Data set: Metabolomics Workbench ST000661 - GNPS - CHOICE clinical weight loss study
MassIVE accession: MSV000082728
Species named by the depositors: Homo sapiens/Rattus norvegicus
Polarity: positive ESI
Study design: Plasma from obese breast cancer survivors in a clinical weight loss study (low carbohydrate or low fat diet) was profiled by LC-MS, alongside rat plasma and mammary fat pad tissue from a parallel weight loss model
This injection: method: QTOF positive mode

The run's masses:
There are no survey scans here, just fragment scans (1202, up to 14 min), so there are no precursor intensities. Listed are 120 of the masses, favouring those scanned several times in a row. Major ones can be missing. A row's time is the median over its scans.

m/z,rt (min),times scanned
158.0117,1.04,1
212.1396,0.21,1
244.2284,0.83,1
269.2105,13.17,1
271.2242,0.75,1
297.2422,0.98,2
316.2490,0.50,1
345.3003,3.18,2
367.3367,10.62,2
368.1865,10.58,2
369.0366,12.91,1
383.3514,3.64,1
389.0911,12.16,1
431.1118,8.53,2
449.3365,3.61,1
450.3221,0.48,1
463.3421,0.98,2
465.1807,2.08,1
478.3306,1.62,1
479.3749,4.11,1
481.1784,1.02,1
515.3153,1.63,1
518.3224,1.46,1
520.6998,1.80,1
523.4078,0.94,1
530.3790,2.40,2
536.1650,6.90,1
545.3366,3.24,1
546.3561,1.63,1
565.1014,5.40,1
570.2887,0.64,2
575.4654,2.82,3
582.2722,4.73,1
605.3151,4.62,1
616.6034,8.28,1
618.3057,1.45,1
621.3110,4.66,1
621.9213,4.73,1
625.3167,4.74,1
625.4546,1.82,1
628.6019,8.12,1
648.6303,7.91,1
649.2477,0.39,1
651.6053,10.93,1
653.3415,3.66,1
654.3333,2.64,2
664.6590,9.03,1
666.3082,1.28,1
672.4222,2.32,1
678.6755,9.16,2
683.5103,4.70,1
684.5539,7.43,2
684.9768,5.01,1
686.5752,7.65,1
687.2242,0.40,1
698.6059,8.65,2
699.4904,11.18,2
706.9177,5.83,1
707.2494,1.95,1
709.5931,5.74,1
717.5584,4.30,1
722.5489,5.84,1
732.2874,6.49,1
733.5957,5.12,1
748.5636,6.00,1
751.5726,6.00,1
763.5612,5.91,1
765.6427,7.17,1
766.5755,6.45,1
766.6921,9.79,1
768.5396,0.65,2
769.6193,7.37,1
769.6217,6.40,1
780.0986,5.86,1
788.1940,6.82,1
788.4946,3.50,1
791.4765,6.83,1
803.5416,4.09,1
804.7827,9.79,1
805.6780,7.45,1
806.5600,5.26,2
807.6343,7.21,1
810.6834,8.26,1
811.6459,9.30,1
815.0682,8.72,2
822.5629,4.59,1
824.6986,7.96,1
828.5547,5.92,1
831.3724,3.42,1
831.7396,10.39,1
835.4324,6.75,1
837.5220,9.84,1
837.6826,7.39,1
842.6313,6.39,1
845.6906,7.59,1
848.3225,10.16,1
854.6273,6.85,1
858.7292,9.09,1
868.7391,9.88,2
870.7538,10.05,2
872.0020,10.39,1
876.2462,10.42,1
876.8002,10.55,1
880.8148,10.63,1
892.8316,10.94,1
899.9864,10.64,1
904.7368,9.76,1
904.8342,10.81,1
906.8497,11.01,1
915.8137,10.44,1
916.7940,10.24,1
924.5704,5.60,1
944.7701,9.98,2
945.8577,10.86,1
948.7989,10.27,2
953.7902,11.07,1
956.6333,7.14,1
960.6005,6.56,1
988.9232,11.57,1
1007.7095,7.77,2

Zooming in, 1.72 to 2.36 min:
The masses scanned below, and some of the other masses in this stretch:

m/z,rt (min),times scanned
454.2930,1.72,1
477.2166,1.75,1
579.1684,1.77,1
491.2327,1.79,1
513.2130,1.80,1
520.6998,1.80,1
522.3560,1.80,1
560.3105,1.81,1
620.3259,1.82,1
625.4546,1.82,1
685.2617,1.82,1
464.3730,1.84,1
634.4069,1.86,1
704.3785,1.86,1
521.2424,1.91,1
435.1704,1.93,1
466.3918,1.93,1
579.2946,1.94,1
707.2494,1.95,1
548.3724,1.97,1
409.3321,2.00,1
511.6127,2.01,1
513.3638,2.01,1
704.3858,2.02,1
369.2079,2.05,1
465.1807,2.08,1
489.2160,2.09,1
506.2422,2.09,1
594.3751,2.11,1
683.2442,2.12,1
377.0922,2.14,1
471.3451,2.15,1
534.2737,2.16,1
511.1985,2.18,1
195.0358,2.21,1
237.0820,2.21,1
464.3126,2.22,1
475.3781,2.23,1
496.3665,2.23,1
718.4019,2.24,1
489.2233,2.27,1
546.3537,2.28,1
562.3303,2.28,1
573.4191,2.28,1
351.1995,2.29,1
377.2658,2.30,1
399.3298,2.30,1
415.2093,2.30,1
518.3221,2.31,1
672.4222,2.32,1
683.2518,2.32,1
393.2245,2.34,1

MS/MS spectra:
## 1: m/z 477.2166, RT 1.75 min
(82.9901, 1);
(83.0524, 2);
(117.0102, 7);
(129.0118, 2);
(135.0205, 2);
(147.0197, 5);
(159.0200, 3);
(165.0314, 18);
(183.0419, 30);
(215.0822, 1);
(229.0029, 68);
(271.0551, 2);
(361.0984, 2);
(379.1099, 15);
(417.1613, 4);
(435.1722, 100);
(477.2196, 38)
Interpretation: Tentative composition C22H39O7P2+. Estimated probability 0.74. Likely class: Benzene and substituted derivatives.
Annotated peaks: 165.0314: C5H10O4P+ | 229.0029: C5H11O6P2+ | 379.1099: C15H25O7P2+ (loss of C7H14) | 435.1722: C19H33O7P2+ (loss of C3H6) | 477.2196: C22H39O7P2+ (precursor)

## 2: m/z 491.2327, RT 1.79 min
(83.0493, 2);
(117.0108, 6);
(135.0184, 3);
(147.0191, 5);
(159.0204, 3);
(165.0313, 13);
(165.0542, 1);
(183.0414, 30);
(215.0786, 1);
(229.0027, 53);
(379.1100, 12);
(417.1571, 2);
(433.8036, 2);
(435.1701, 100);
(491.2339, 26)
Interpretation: Tentative composition C23H41O7P2+. Estimated probability 0.59. Likely class: Benzene and substituted derivatives.
Annotated peaks: 165.0313: C5H10O4P+ | 229.0027: C5H11O6P2+ | 379.1100: C15H25O7P2+ | 435.1701: C19H33O7P2+ (loss of C4H8) | 491.2339: C23H41O7P2+ (precursor)

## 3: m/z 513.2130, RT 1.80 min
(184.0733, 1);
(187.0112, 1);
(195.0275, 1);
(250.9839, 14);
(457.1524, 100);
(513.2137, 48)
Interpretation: Tentative composition C28H33O9+. A better scan would help confirm this. Estimated probability 0.72.
Chance of each structure for C28H32O9 [M+H]+: 33% COc1c(O)cc2oc(-c3cc(CCC(C)COC=O)c4c(c3)CCC(C)(C)O4)c(OC)c(=O)c2c1O | 67% not listed
Annotated peaks: 457.1524: C24H25O9+ (loss of C4H8) | 513.2137: C28H33O9+ (precursor)

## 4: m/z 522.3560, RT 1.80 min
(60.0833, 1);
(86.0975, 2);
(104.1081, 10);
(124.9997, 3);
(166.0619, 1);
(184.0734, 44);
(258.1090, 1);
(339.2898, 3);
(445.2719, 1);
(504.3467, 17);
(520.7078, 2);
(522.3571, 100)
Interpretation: Level 3: LPC 18:1 | C26H52NO7P | [M+H]+.
Annotated peaks: 86.0975: C5H12N+ | 104.1081: C5H14NO+ | 124.9997: C2H6O4P+ | 184.0734: C5H15NO4P+ | 339.2898: C21H39O3+ | 504.3467: C26H51NO6P+ (loss of H2O) | 522.3571: C26H53NO7P+ (precursor)

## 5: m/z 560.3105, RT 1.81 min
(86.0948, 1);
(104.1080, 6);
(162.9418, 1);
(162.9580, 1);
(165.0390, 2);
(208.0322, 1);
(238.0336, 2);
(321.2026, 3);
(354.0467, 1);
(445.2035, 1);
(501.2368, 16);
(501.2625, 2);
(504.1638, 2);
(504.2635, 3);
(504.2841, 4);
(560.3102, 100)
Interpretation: Appears at about the same time as scan 4, and together they fit one molecule, C26H52NO7P, as [M+H]+ there and [M+K]+ here. Probably LPC 18:1, C26H52NO7P, as [M+K]+. Estimated probability 0.76.
Annotated peaks: 104.1080: C5H14NO+ | 501.2368: C23H43KO7P+ (loss of C3H9N) | 504.2841: C23H48KNO6P+ (loss of C3H4O) | 560.3102: C26H52KNO7P+ (precursor)

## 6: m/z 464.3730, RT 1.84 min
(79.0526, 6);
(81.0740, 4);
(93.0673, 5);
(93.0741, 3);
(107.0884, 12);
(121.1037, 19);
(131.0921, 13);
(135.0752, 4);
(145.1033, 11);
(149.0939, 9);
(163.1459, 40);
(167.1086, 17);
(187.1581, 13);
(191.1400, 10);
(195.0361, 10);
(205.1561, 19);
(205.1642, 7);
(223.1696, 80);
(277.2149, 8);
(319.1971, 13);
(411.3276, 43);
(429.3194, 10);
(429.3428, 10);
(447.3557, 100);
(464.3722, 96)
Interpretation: The ion is C28H50NO4+. A better scan would help confirm this.

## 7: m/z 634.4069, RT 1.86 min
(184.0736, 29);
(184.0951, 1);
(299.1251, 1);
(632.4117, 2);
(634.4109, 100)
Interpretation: Tentative composition C32H61NO9P+. Estimated probability 0.78.
Annotated peaks: 184.0736: C5H15NO4P+ | 634.4109: C32H61NO9P+ (precursor)

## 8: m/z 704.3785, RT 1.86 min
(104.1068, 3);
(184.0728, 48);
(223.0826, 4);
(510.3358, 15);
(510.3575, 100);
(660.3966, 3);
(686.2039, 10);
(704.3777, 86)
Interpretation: Ranked ion formulas (unconfirmed): C41H54NO9+ 0.15. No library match.

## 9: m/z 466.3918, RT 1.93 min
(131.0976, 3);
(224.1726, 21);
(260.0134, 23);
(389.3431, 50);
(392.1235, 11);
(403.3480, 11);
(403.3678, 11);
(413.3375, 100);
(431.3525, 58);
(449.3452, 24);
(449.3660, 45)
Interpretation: The ion is C28H52NO4+. A better scan would help confirm this.

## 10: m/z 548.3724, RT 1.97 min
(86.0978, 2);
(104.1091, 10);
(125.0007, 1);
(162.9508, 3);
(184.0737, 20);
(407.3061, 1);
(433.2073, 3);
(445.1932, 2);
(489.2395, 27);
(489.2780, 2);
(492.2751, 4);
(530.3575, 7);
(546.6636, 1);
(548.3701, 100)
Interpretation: The ion is C28H55NO7P+. A better scan would help confirm this.

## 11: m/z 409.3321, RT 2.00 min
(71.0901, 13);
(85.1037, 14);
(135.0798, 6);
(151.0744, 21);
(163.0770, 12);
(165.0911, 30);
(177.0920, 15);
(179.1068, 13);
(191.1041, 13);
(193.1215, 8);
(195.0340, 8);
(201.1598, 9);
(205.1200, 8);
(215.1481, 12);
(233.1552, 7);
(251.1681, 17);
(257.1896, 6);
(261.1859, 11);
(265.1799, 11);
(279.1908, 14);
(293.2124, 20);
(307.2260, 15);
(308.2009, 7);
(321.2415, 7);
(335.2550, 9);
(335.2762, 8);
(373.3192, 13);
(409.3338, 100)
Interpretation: Tentative composition C25H45O4+.

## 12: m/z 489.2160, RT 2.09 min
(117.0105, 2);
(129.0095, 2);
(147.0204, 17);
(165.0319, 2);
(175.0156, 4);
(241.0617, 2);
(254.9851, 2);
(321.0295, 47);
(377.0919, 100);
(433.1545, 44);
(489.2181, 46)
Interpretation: Tentative composition C23H39O7P2+. Another ion of the same compound would help confirm this. Estimated probability 0.80.
Annotated peaks: 147.0204: C5H8O3P+ | 175.0156: C6H8O4P+ | 321.0295: C11H15O7P2+ | 377.0919: C15H23O7P2+ | 433.1545: C19H31O7P2+ (loss of C4H8) | 489.2181: C23H39O7P2+ (precursor)

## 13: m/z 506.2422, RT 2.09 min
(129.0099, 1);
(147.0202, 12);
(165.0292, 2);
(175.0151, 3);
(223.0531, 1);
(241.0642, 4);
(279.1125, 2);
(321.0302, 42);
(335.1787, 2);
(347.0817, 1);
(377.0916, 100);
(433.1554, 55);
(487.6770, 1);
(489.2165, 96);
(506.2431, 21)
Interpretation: C23H42NO7P2+; most likely C23H38O7P2 as [M+NH4]+. No structure assigned. Estimated probability 0.81.
Chance of each structure for C23H38O7P2 [M+NH4]+: 18% CC(C)(C)c1cc(C(C)(C)C)c(OP2OCC3(CO2)COP(=O)(O)OC3)c(C(C)(C)C)c1 (in silico) | 82% not listed
Annotated peaks: 147.0202: C5H8O3P+ | 321.0302: C11H15O7P2+ | 377.0916: C15H23O7P2+ | 433.1554: C19H31O7P2+ (loss of C4H11N) | 489.2165: C23H39O7P2+ (loss of NH3) | 506.2431: C23H42NO7P2+ (precursor)

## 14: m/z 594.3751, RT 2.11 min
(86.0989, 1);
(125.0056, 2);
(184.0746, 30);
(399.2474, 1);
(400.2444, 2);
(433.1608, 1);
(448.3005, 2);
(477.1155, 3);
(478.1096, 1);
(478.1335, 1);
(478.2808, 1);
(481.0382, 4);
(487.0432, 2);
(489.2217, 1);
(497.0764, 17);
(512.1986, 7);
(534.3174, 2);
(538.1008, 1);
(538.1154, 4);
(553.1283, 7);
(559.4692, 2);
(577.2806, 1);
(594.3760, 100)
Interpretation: C29H57NO9P+; most likely C29H56NO9P as [M+H]+. No structure assigned.

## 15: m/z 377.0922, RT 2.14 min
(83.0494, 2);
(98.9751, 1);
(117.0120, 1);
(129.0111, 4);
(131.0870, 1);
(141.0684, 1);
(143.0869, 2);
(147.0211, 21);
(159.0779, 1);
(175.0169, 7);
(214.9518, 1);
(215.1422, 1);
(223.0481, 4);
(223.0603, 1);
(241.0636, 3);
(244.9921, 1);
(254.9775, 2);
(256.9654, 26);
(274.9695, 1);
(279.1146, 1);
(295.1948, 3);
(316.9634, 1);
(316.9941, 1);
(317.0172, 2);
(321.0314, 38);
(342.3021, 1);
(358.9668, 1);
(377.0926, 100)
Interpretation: Reads as iron adduct ion (FeC17H23NO5+). Estimated probability 0.82.

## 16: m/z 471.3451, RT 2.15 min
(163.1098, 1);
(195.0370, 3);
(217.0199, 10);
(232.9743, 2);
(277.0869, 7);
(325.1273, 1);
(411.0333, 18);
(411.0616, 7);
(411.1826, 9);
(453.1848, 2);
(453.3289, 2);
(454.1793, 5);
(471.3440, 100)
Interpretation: Tentative composition C28H48NaO4+. Another ion of the same compound would help confirm this.

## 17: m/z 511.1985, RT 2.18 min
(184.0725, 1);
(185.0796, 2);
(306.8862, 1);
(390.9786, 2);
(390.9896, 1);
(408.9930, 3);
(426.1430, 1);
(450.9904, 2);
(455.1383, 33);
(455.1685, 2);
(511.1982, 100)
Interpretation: C23H38NaO7P2+; most likely C23H38O7P2 as [M+Na]+. No structure assigned. Another ion of the same compound would help confirm this. Estimated probability 0.76.
Annotated peaks: 185.0796: C7H14NaO4+ | 455.1383: C19H30NaO7P2+ (loss of C4H8) | 511.1982: C23H38NaO7P2+ (precursor)

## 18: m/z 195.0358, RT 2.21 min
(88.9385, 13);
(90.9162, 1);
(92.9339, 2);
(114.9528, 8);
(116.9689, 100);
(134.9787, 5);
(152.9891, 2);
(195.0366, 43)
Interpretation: Reads as inorganic or metal-containing ion. Estimated probability 0.80.

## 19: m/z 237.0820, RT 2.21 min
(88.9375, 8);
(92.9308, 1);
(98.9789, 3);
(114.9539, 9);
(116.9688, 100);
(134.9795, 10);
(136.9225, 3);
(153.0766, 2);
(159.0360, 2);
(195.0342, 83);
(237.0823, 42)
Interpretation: Reads as inorganic or metal-containing ion. Estimated probability 0.93.

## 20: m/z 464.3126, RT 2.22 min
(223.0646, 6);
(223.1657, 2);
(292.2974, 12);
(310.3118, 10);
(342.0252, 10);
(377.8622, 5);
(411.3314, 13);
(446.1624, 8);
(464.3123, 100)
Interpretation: Tentative composition C23H47NO6P+.

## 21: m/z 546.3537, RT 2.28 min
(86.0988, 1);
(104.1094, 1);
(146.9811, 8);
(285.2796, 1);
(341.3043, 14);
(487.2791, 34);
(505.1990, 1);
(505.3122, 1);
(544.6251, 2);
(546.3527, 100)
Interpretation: Probably LPC 18:0, C26H54NO7P, as [M+Na]+. Estimated probability 0.74.
Annotated peaks: 146.9811: C2H5NaO4P+ | 341.3043: C21H41O3+ | 487.2791: C23H45NaO7P+ (loss of C3H9N) | 546.3527: C26H54NNaO7P+ (precursor)

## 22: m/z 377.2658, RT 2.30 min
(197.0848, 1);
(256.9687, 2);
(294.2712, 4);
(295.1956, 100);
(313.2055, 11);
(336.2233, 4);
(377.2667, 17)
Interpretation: Tentative composition C21H38NaO4+. Another ion of the same compound would help confirm this. Some main peaks are unassigned, so the spectrum may be mixed.

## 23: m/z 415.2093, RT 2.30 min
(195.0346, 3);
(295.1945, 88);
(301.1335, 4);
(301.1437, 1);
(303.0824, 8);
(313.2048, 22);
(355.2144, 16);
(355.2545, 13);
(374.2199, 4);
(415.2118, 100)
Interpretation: Tentative composition C22H32NaO6+. Another ion of the same compound would help confirm this. Some main peaks are unassigned, so the spectrum may be mixed.

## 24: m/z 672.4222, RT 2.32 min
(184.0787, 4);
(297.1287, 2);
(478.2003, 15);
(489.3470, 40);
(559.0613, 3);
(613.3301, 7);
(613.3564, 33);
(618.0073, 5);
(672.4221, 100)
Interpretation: Tentative composition C33H64NNaO9P+. A better scan would help confirm this.

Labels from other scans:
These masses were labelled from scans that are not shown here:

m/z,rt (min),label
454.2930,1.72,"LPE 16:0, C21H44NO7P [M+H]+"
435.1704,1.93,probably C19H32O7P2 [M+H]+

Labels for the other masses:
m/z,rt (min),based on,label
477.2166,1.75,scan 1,tentatively C22H39O7P2+
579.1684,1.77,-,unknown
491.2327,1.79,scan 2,tentatively C23H41O7P2+
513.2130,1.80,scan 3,tentatively C28H33O9+
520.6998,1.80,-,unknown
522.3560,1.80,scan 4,"LPC 18:1, C26H52NO7P [M+H]+"
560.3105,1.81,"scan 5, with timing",probably [M+K]+ of the molecule that gives 522.3560 (LPC 18:1)
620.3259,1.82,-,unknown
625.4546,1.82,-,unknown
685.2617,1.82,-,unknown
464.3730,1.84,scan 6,probably C28H50NO4+
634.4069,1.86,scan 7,tentatively C32H61NO9P+
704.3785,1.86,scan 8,unknown
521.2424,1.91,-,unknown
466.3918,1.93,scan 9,probably C28H52NO4+
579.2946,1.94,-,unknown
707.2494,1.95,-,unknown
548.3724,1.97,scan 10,probably C28H55NO7P+
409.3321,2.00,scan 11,tentatively C25H45O4+
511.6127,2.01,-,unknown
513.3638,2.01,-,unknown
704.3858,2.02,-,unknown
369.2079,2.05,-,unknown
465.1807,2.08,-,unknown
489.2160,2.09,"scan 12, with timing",probably [M+H]+ of the molecule that gives 506.2422 (C23H38O7P2)
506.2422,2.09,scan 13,probably C23H38O7P2 [M+NH4]+
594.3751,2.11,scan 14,probably C29H56NO9P [M+H]+
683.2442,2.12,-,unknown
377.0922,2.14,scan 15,probably an iron adduct ion
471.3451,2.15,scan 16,tentatively C28H48NaO4+
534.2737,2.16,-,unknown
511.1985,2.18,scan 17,probably C23H38O7P2 [M+Na]+
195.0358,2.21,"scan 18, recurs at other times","probably an inorganic or metal-containing ion (perhaps background, or a peak's tail)"
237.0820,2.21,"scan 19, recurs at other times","probably an inorganic or metal-containing ion (perhaps background, or a peak's tail)"
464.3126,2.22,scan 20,tentatively C23H47NO6P+
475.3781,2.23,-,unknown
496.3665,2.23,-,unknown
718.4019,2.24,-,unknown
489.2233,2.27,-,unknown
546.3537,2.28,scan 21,"likely LPC 18:0, C26H54NO7P [M+Na]+"
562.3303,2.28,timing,probably [M+K]+ of the molecule that gives 546.3537 (likely LPC 18:0)
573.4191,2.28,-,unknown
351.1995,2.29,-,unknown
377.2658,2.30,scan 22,tentatively C21H38NaO4+ (the spectrum may be mixed)
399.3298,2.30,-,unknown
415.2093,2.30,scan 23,tentatively C22H32NaO6+ (the spectrum may be mixed)
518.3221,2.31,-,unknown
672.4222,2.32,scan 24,tentatively C33H64NNaO9P+
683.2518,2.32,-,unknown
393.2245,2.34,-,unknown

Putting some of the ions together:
- At 1.80 min, 2 masses probably come from one molecule, LPC 18:1 (C26H52NO7P): 522.3560 [M+H]+ and 560.3105 [M+K]+.
- At 2.09 min, 2 masses probably come from one molecule, C23H38O7P2: 506.2422 [M+NH4]+ and 489.2160 [M+H]+.
- At 2.28 min, 2 masses probably come from one molecule, likely LPC 18:0 (C26H54NO7P): 546.3537 [M+Na]+ and 562.3303 [M+K]+.